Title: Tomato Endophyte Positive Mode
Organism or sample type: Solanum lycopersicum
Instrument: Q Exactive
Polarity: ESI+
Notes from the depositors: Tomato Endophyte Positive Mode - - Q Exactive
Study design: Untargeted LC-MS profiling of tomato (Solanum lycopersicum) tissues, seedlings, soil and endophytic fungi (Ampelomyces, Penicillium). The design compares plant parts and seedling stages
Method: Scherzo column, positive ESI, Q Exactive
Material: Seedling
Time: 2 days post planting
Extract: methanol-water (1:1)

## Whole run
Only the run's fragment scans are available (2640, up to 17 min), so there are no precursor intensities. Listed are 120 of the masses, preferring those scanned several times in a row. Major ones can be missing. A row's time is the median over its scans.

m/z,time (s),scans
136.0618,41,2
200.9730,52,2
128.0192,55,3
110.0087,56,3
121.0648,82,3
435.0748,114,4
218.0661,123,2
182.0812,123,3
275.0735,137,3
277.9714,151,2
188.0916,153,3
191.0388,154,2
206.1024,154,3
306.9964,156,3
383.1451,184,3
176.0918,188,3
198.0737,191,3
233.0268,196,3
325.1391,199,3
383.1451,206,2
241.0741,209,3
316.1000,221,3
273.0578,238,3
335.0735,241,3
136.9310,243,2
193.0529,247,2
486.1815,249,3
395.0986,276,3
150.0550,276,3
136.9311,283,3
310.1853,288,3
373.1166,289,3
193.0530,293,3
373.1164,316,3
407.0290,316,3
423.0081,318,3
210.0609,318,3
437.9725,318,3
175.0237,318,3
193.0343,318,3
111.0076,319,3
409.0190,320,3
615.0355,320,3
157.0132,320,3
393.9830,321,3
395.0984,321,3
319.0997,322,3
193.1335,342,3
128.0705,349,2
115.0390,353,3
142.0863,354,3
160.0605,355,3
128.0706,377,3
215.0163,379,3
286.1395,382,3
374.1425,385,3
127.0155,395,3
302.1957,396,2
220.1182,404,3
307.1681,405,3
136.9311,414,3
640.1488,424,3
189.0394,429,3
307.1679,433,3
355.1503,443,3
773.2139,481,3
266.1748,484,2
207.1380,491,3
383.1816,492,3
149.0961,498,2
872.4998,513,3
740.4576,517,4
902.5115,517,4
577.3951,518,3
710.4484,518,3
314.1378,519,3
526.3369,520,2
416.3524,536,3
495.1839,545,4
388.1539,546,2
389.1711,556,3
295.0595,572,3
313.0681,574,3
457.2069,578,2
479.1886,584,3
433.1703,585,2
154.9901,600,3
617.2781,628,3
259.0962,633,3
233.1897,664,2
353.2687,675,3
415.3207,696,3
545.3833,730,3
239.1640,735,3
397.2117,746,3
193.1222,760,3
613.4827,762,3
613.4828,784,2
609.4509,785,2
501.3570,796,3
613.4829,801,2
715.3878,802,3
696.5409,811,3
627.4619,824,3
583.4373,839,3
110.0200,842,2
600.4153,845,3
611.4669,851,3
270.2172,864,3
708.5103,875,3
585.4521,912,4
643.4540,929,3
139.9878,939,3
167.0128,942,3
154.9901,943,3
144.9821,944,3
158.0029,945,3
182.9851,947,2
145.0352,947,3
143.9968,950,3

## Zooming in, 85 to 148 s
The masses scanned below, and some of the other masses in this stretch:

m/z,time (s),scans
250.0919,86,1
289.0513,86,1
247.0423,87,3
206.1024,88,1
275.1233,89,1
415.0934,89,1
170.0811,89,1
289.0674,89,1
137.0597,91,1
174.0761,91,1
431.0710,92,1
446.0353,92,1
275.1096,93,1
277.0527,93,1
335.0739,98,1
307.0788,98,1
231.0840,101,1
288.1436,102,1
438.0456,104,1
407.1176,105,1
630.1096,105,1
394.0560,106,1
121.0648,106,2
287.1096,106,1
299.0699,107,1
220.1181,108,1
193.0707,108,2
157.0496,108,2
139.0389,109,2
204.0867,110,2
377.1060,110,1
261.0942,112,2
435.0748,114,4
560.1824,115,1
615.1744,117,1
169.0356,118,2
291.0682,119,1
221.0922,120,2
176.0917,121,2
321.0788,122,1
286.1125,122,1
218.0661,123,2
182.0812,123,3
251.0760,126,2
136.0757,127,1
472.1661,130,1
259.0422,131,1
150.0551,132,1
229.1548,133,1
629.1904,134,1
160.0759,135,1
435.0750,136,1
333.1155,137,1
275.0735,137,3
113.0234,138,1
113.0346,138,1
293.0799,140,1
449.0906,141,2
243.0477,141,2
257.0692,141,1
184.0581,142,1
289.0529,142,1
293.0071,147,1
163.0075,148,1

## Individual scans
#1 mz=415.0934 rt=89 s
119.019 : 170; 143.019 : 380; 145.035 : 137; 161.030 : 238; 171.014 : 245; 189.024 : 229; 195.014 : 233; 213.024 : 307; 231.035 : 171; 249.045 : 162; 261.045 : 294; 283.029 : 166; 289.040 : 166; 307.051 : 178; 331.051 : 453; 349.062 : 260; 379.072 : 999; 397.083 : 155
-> Losses from the precursor: H2O to 397.083, 2 H2O to 379.072. Ranked ion formulas (unconfirmed): C18H18F3N2O4S+, score 0.83; C18H20N2NaO6S+, score 0.10. Top candidate: [M+H]+ of C18H17F3N2O4S. Assuming C18H18F3N2O4S+: fragments: 397.083 C18H16F3N2O3S+, 379.072 C18H14F3N2O2S+, 349.062 C17H12F3N2OS+, 331.051 C17H10F3N2S+, 307.051 C15H10F3N2S+.

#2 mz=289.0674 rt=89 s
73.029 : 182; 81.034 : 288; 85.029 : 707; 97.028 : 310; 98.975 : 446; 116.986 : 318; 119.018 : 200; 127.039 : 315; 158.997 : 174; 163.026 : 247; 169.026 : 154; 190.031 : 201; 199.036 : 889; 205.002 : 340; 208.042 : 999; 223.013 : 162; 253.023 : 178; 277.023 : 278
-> By mass alone: 127.039 C6H7O3+, 97.028 C5H5O2+, 85.029 C4H5O2+, 81.034 C5H5O+, 73.029 C3H5O2+.

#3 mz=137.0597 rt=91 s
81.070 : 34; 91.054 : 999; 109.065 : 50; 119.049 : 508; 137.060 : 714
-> Tentatively Phenylacetic acid, O=C(O)Cc1ccccc1 (C8H8O2, [M+H]+).
Fragment ions: m/z 91.054 C7H7+; m/z 109.065 C7H9O+; m/z 119.049 C8H7O+; m/z 137.060 C8H9O2+ precursor
Ranked candidates for C8H8O2 [M+H]+: Phenylacetic acid, O=C(O)Cc1ccccc1 0.69; 2'-Hydroxyacetophenone, CC(=O)c1ccccc1O 0.05; 3,4-Dihydroxystyrene, C=Cc1ccc(O)c(O)c1 0.04; none of these 0.22

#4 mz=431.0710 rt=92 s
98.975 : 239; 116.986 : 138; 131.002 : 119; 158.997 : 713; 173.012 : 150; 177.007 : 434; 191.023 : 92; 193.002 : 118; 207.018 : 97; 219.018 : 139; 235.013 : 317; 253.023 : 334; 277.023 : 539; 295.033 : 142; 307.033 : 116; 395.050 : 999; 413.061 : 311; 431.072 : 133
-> Losses from the precursor: H2O to 413.061, 2 H2O to 395.050. Ranked ion formulas (unconfirmed): C10H25O14P2+, score 0.61; C11H19N4O12S+, score 0.09. Top candidate: [M+H]+ of C10H24O14P2. Assuming C10H25O14P2+: fragment formulas: 413.061 C10H23O13P2+, 395.050 C10H21O12P2+, 307.033 C7H17O9P2+, 295.033 C6H17O9P2+, 277.023 C6H15O8P2+, 253.023 C4H15O8P2+, 235.013 C4H13O7P2+, 219.018 C4H13O6P2+, 207.018 C3H13O6P2+, 193.002 C2H11O6P2+, 191.023 C3H13O5P2+, 177.007 C2H11O5P2+, 173.012 C3H11O4P2+, 158.997 C2H9O4P2+, 131.002 CH9O3P2+, 116.986 H7O3P2+.

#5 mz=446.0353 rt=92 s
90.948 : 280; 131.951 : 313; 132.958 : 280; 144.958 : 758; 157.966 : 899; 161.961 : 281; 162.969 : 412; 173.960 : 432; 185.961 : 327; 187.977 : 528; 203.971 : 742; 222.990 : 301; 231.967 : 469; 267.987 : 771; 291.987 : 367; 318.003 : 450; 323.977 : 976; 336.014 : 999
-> Reads as inorganic or metal-containing ion.

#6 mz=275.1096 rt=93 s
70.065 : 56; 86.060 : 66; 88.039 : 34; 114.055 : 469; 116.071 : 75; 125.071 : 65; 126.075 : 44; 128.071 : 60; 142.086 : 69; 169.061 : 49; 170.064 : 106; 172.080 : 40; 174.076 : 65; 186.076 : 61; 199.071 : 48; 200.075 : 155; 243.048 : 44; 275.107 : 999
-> By mass alone: 142.086 C7H12NO2+, 128.071 C6H10NO2+, 125.071 C6H9N2O+, 116.071 C5H10NO2+, 114.055 C5H8NO2+, 88.039 C3H6NO2+, 70.065 C4H8N+.

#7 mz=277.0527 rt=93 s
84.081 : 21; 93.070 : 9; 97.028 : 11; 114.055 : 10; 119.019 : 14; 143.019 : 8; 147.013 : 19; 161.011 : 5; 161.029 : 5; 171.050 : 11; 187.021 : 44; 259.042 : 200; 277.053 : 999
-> Losses from the precursor: H2O to 259.042. By mass alone: 97.028 C5H5O2+.

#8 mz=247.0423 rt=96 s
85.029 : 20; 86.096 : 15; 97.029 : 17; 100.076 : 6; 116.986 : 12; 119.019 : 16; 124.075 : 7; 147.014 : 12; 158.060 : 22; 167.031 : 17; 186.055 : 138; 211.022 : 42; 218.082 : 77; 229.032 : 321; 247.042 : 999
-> C7H12NaO8+; most likely C7H12O8 as [M+Na]+. No structure assigned.
Fragment ions: m/z 85.029 C4H5O2+; m/z 97.029 C5H5O2+; m/z 167.031 C6H8NaO4+; m/z 229.032 C7H10NaO7+; m/z 247.042 C7H12NaO8+ precursor
Ranked candidates for C7H12O8 [M+Na]+: O=C(O)C1(O)OC(CO)C(O)C(O)C1O 0.29; none of these 0.71

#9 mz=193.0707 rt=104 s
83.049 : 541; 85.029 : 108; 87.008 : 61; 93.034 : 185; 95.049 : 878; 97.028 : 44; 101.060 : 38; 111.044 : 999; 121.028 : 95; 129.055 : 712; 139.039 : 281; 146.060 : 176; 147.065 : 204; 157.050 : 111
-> Neutral formula C7H12O6 ([M+H]+); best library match Quinic acid, SMILES O=C(O)C1(O)CC(O)C(O)C(O)C1.
Fragment ions: m/z 83.049 C5H7O+; m/z 85.029 C4H5O2+; m/z 87.008 C3H3O3+; m/z 93.034 C6H5O+; m/z 95.049 C6H7O+; m/z 97.028 C5H5O2+; m/z 101.060 C5H9O2+; m/z 111.044 C6H7O2+; m/z 121.028 C7H5O2+; m/z 129.055 C6H9O3+; m/z 139.039 C7H7O3+; m/z 147.065 C6H11O4+; m/z 157.050 C7H9O4+

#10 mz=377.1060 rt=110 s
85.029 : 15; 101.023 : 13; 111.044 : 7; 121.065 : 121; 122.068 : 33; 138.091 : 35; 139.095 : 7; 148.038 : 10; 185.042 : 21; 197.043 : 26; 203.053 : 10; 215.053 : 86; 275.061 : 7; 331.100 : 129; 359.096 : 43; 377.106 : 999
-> C13H22NaO11+; most likely C13H22O11 as [M+Na]+. No structure assigned. This scan alone may not settle the call.
Fragment ions: m/z 85.029 C4H5O2+; m/z 101.023 C4H5O3+; m/z 111.044 C6H7O2+; m/z 121.065 C8H9O+; m/z 185.042 C6H10NaO5+; m/z 197.043 C7H10NaO5+; m/z 203.053 C6H12NaO6+; m/z 215.053 C7H12NaO6+; m/z 275.061 C7H15O11+; m/z 331.100 C12H20NaO9+; m/z 359.096 C13H20NaO10+; m/z 377.106 C13H22NaO11+ precursor

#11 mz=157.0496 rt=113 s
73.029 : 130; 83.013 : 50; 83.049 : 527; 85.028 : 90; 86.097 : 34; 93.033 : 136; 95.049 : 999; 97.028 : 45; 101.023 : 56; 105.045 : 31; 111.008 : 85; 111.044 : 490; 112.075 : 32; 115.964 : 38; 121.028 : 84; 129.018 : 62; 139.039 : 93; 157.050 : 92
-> Elutes with scan 9, and the two masses fit one molecule, C7H12O6, as [M+H]+ there and [M+H-2H2O]+ here. That would make the ion C7H9O4+.
Fragment ions: m/z 73.029 C3H5O2+; m/z 83.013 C4H3O2+; m/z 83.049 C5H7O+; m/z 85.028 C4H5O2+; m/z 93.033 C6H5O+; m/z 95.049 C6H7O+; m/z 97.028 C5H5O2+; m/z 101.023 C4H5O3+; m/z 111.008 C5H3O3+; m/z 111.044 C6H7O2+; m/z 121.028 C7H5O2+; m/z 129.018 C5H5O4+; m/z 139.039 C7H7O3+; m/z 157.050 C7H9O4+ precursor
Ranked candidates: shikimic acid, O=C(O)C1=CC(O)C(O)C(O)C1 as [M+H-H2O]+ 0.18; 1,4-dihydroxy-6-oxabicyclo[3.2.1]oct-2-en-7-one, O=C1OC2CC1(O)C=CC2O as [M+H]+ 0.08; 3-hydroxy-4,8-dioxatricyclo[4.2.1.03,7]nonan-5-one, O=C1OC2(O)CC3CC1C2O3 as [M+H]+ 0.06; 5-hydroxy-3,7-dioxatricyclo[4.2.1.02,4]nonan-8-one, O=C1OC2CC1C1OC1C2O as [M+H]+ 0.06; Doederleinic acid, O=C(O)C1=CC(O)C2OC2C1 as [M+H]+ 0.05; none of these 0.57

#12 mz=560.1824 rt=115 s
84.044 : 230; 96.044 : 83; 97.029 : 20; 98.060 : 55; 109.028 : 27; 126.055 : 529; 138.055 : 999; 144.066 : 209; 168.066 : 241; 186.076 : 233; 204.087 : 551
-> Composition C20H34NO17+; not identified further.
Fragment ions: m/z 84.044 C4H6NO+; m/z 96.044 C5H6NO+; m/z 98.060 C5H8NO+; m/z 126.055 C6H8NO2+; m/z 138.055 C7H8NO2+; m/z 144.066 C6H10NO3+; m/z 168.066 C8H10NO3+; m/z 186.076 C8H12NO4+; m/z 204.087 C8H14NO5+

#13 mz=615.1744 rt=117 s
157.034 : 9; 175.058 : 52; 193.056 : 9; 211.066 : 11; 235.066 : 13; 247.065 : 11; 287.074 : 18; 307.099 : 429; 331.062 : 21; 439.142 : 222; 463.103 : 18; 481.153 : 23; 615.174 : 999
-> C21H36NaO19+; most likely C21H36O19 as [M+Na]+. No structure assigned.
Fragment ions: m/z 175.058 C5H12NaO5+; m/z 287.074 C10H16NaO8+; m/z 307.099 C10H20NaO9+; m/z 439.142 C15H28NaO13+; m/z 615.174 C21H36NaO19+ precursor

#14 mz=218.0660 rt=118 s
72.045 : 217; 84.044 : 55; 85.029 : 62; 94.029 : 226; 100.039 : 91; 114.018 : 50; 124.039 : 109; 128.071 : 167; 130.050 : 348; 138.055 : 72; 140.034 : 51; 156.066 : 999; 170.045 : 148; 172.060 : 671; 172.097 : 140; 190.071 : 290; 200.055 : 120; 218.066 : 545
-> Composition C8H12NO6+; not identified further.
Fragment ions: m/z 72.045 C3H6NO+; m/z 84.044 C4H6NO+; m/z 85.029 C4H5O2+; m/z 94.029 C5H4NO+; m/z 100.039 C4H6NO2+; m/z 114.018 C4H4NO3+; m/z 124.039 C6H6NO2+; m/z 128.071 C6H10NO2+; m/z 130.050 C5H8NO3+; m/z 138.055 C7H8NO2+; m/z 140.034 C6H6NO3+; m/z 156.066 C7H10NO3+; m/z 170.045 C7H8NO4+; m/z 172.060 C7H10NO4+; m/z 190.071 C7H12NO5+; m/z 200.055 C8H10NO5+; m/z 218.066 C8H12NO6+ precursor

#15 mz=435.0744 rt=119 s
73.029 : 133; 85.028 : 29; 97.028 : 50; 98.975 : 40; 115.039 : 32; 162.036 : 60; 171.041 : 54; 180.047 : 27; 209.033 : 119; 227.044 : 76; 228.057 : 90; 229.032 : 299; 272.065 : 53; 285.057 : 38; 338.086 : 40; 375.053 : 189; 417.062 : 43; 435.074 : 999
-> Ion formula probably C14H20NaO14+. This scan alone may not settle the call.
Fragment ions: m/z 73.029 C3H5O2+; m/z 85.028 C4H5O2+; m/z 97.028 C5H5O2+; m/z 115.039 C5H7O3+; m/z 171.041 C9H8NaO2+; m/z 229.032 C7H10NaO7+; m/z 285.057 C10H14NaO8+; m/z 375.053 C12H16NaO12+; m/z 435.074 C14H20NaO14+ precursor

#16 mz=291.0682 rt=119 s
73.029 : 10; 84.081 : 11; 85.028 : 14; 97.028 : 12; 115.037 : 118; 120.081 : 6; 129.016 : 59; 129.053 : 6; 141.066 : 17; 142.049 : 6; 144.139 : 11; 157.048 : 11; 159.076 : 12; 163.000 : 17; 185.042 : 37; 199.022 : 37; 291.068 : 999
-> C9H16NaO9+; most likely C9H16O9 as [M+Na]+. No structure assigned.
Fragment ions: m/z 73.029 C3H5O2+; m/z 85.028 C4H5O2+; m/z 97.028 C5H5O2+; m/z 115.037 C3H8NaO3+; m/z 129.016 C3H6NaO4+; m/z 129.053 C4H10NaO3+; m/z 157.048 C5H10NaO4+; m/z 185.042 C6H10NaO5+; m/z 199.022 C6H8NaO6+; m/z 291.068 C9H16NaO9+ precursor
Ranked candidates for C9H16O9 [M+Na]+: O=C(O)C1OC(OCC(O)CO)C(O)C(O)C1O (in silico) 0.09; O=C(O)C1OC(OC(CO)CO)C(O)C(O)C1O (in silico) 0.08; none of these 0.83

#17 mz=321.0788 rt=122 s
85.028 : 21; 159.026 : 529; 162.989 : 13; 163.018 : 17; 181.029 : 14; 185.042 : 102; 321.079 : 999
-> C10H18NaO10+; most likely C10H18O10 as [M+Na]+. No structure assigned.
Fragment ions: m/z 159.026 C4H8NaO5+; m/z 185.042 C6H10NaO5+; m/z 321.079 C10H18NaO10+ precursor

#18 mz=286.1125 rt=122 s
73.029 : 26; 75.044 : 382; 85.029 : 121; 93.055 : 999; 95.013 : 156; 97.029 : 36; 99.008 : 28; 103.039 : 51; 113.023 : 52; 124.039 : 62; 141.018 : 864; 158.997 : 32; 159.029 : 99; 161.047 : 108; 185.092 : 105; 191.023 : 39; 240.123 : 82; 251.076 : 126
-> Elutes with scan 16, and the two masses fit one molecule, C9H16O9, as [M+Na]+ there and [M+NH4]+ here. The ion is then C9H20NO9+.
Fragment ions: m/z 75.044 C3H7O2+; m/z 85.029 C4H5O2+; m/z 93.055 C3H9O3+; m/z 95.013 C5H3O2+; m/z 103.039 C4H7O3+; m/z 113.023 C5H5O3+; m/z 141.018 C6H5O4+; m/z 159.029 C6H7O5+; m/z 251.076 C9H15O8+

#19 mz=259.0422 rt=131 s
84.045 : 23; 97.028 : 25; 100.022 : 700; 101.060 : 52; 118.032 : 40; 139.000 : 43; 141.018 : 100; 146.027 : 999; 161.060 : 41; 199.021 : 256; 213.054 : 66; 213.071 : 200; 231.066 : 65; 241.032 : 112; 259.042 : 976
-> C8H12NaO8+; most likely C8H12O8 as [M+Na]+. No structure assigned. Some main peaks are unassigned, so the spectrum may be mixed.

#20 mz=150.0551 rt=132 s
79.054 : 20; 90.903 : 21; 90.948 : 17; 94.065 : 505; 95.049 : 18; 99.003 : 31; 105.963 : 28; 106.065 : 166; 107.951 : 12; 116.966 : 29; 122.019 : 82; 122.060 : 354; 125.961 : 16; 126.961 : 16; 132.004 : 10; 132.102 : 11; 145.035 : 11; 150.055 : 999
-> Composition C8H8NO2+; not identified further.
Fragment ions: m/z 94.065 C6H8N+; m/z 106.065 C7H8N+; m/z 122.060 C7H8NO+; m/z 150.055 C8H8NO2+ precursor

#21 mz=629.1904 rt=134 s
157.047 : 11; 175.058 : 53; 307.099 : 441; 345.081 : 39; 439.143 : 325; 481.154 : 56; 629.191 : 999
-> C22H38NaO19+; most likely C22H38O19 as [M+Na]+. No structure assigned. Class: Organooxygen compounds.
Fragment ions: m/z 175.058 C5H12NaO5+; m/z 307.099 C10H20NaO9+; m/z 439.143 C15H28NaO13+; m/z 629.191 C22H38NaO19+ precursor
Ranked candidates for C22H38O19 [M+Na]+: COC1C(C(=O)O)OC(OC2C(OC3COC(OC(CO)C(O)C(O)CO)C(O)C3O)OCC(O)C2O)C(O)C1O 0.45; none of these 0.55

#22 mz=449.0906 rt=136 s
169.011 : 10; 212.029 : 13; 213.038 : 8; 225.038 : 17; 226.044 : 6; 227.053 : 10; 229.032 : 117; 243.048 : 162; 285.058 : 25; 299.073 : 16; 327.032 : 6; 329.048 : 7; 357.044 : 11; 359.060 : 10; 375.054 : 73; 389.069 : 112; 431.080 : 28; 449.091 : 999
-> Ion formula probably C15H22NaO14+.
Fragment ions: m/z 169.011 C5H6NaO5+; m/z 213.038 C7H10NaO6+; m/z 225.038 C8H10NaO6+; m/z 227.053 C8H12NaO6+; m/z 229.032 C7H10NaO7+; m/z 243.048 C8H12NaO7+; m/z 285.058 C10H14NaO8+; m/z 299.073 C11H16NaO8+; m/z 329.048 C11H14NaO10+; m/z 357.044 C12H14NaO11+; m/z 359.060 C14H15O11+; m/z 375.054 C12H16NaO12+; m/z 389.069 C13H18NaO12+; m/z 431.080 C15H20NaO13+; m/z 449.091 C15H22NaO14+ precursor

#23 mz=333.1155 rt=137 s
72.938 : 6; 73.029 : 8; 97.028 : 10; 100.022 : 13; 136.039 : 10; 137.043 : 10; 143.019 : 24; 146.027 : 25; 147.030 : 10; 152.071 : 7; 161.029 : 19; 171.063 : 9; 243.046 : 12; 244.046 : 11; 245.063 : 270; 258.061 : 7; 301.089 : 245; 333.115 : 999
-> C12H22NaO9+; most likely C12H22O9 as [M+Na]+. No structure assigned.
Fragment ions: m/z 245.063 C8H14NaO7+; m/z 301.089 C11H18NaO8+; m/z 333.115 C12H22NaO9+ precursor

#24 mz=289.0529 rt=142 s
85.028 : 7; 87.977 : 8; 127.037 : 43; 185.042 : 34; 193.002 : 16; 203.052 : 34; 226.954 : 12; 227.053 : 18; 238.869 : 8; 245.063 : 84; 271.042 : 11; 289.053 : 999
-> C9H14NaO9+; most likely C9H14O9 as [M+Na]+. No structure assigned.
Fragment ions: m/z 85.028 C4H5O2+; m/z 127.037 C4H8NaO3+; m/z 185.042 C6H10NaO5+; m/z 203.052 C6H12NaO6+; m/z 227.053 C8H12NaO6+; m/z 245.063 C8H14NaO7+; m/z 271.042 C9H12NaO8+; m/z 289.053 C9H14NaO9+ precursor
Ranked candidates for C9H14O9 [M+Na]+: O=C(O)CC(=O)OCC1OC(O)C(O)C(O)C1O 0.24; O=CC(O)C(O)C(O)C(O)COC(=O)CC(=O)O 0.05; none of these 0.71

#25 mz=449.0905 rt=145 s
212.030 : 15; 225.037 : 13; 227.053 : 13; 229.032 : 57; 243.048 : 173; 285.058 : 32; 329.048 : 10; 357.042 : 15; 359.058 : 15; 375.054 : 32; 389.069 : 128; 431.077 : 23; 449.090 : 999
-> Ion formula probably C15H22NaO14+.
Fragment ions: m/z 225.037 C8H10NaO6+; m/z 227.053 C8H12NaO6+; m/z 229.032 C7H10NaO7+; m/z 243.048 C8H12NaO7+; m/z 285.058 C10H14NaO8+; m/z 329.048 C11H14NaO10+; m/z 357.042 C12H14NaO11+; m/z 359.058 C12H16NaO11+; m/z 375.054 C12H16NaO12+; m/z 389.069 C13H18NaO12+; m/z 449.090 C15H22NaO14+ precursor

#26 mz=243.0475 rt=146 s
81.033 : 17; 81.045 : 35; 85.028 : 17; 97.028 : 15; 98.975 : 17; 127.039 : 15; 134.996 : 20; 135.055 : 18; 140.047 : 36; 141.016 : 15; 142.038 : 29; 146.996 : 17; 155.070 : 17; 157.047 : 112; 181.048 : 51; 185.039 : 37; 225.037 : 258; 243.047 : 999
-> Ion formula probably C8H12NaO7+.
Fragment ions: m/z 81.033 C5H5O+; m/z 85.028 C4H5O2+; m/z 97.028 C5H5O2+; m/z 127.039 C6H7O3+; m/z 140.047 C7H8O3+•; m/z 141.016 C4H6NaO4+; m/z 157.047 C5H10NaO4+; m/z 181.048 C7H10NaO4+; m/z 225.037 C8H10NaO6+; m/z 243.047 C8H12NaO7+ precursor

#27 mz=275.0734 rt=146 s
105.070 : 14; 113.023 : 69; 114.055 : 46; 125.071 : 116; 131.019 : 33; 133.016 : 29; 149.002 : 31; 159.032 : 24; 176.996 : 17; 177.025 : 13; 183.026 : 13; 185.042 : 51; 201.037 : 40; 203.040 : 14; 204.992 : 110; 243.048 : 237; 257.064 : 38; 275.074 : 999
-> C9H16NaO8+; most likely C9H16O8 as [M+Na]+. No structure assigned. This scan alone may not settle the call.
Fragment ions: m/z 105.070 C8H9+; m/z 113.023 C5H5O3+; m/z 183.026 C6H8NaO5+; m/z 185.042 C6H10NaO5+; m/z 201.037 C6H10NaO6+; m/z 243.048 C8H12NaO7+; m/z 257.064 C9H14NaO7+; m/z 275.074 C9H16NaO8+ precursor

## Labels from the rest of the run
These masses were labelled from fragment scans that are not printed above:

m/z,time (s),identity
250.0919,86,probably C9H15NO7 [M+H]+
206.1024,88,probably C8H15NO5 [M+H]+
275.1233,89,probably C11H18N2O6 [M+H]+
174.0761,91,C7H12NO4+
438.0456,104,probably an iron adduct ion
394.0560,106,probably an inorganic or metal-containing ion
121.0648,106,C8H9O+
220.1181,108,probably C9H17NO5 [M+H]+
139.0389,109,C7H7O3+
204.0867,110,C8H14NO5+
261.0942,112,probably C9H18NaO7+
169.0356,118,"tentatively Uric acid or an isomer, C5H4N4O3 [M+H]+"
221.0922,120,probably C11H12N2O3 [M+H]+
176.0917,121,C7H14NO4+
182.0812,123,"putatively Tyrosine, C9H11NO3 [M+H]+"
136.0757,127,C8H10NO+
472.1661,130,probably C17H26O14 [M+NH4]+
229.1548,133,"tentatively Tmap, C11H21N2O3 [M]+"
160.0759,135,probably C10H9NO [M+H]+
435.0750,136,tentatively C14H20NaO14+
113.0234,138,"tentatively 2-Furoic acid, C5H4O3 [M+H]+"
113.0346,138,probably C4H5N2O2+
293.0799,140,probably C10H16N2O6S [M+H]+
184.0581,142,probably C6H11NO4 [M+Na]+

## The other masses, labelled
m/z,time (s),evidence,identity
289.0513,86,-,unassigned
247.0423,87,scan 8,probably C7H12O8 [M+Na]+
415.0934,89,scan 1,unassigned
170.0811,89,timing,probably [M+H-2H2O]+ of the molecule that gives 206.1024 (C8H15NO5)
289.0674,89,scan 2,unassigned
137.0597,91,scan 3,"tentatively Phenylacetic acid, C8H8O2 [M+H]+"
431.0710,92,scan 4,unassigned
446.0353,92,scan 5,probably an inorganic or metal-containing ion
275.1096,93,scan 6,unassigned
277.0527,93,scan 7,unassigned
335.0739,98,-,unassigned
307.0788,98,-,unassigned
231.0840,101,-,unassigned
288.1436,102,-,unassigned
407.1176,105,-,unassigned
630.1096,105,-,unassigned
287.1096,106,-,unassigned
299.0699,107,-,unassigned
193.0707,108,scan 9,"putatively Quinic acid, C7H12O6 [M+H]+"
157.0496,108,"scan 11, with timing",probably [M+H-2H2O]+ of the molecule that gives 193.0707 (putatively Quinic acid)
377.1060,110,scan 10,probably C13H22O11 [M+Na]+
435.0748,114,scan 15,tentatively C14H20NaO14+
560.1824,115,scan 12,C20H34NO17+
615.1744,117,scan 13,probably C21H36O19 [M+Na]+
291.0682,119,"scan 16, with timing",probably [M+Na]+ of the molecule that gives 286.1125 (C9H16O9)
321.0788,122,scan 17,probably C10H18O10 [M+Na]+
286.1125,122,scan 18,probably C9H16O9 [M+NH4]+
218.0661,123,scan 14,C8H12NO6+
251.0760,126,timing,probably [M+H-H2O]+ of the molecule that gives 286.1125 (C9H16O9)
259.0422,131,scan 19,probably C8H12O8 [M+Na]+ (the spectrum may be mixed)
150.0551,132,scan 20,C8H8NO2+
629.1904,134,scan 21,probably C22H38O19 [M+Na]+
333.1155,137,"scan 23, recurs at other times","probably C12H22O9 [M+Na]+ (perhaps background, or a peak's tail)"
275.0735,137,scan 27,probably C9H16O8 [M+Na]+
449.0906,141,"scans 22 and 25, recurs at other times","tentatively C15H22NaO14+ (perhaps background, or a peak's tail)"
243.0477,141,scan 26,tentatively C8H12NaO7+
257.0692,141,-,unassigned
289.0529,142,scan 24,probably C9H14O9 [M+Na]+
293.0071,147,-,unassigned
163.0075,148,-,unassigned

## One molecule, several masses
- At 88 s, 2 masses probably come from one molecule, C8H15NO5: 206.1024 [M+H]+ and 170.0811 [M+H-2H2O]+.
- At 108 s, 2 masses probably come from one molecule, putatively Quinic acid (C7H12O6): 193.0707 [M+H]+ and 157.0496 [M+H-2H2O]+.
- At 122 s, 3 masses probably come from one molecule, C9H16O9: 286.1125 [M+NH4]+, 291.0682 [M+Na]+ and 251.0760 [M+H-H2O]+.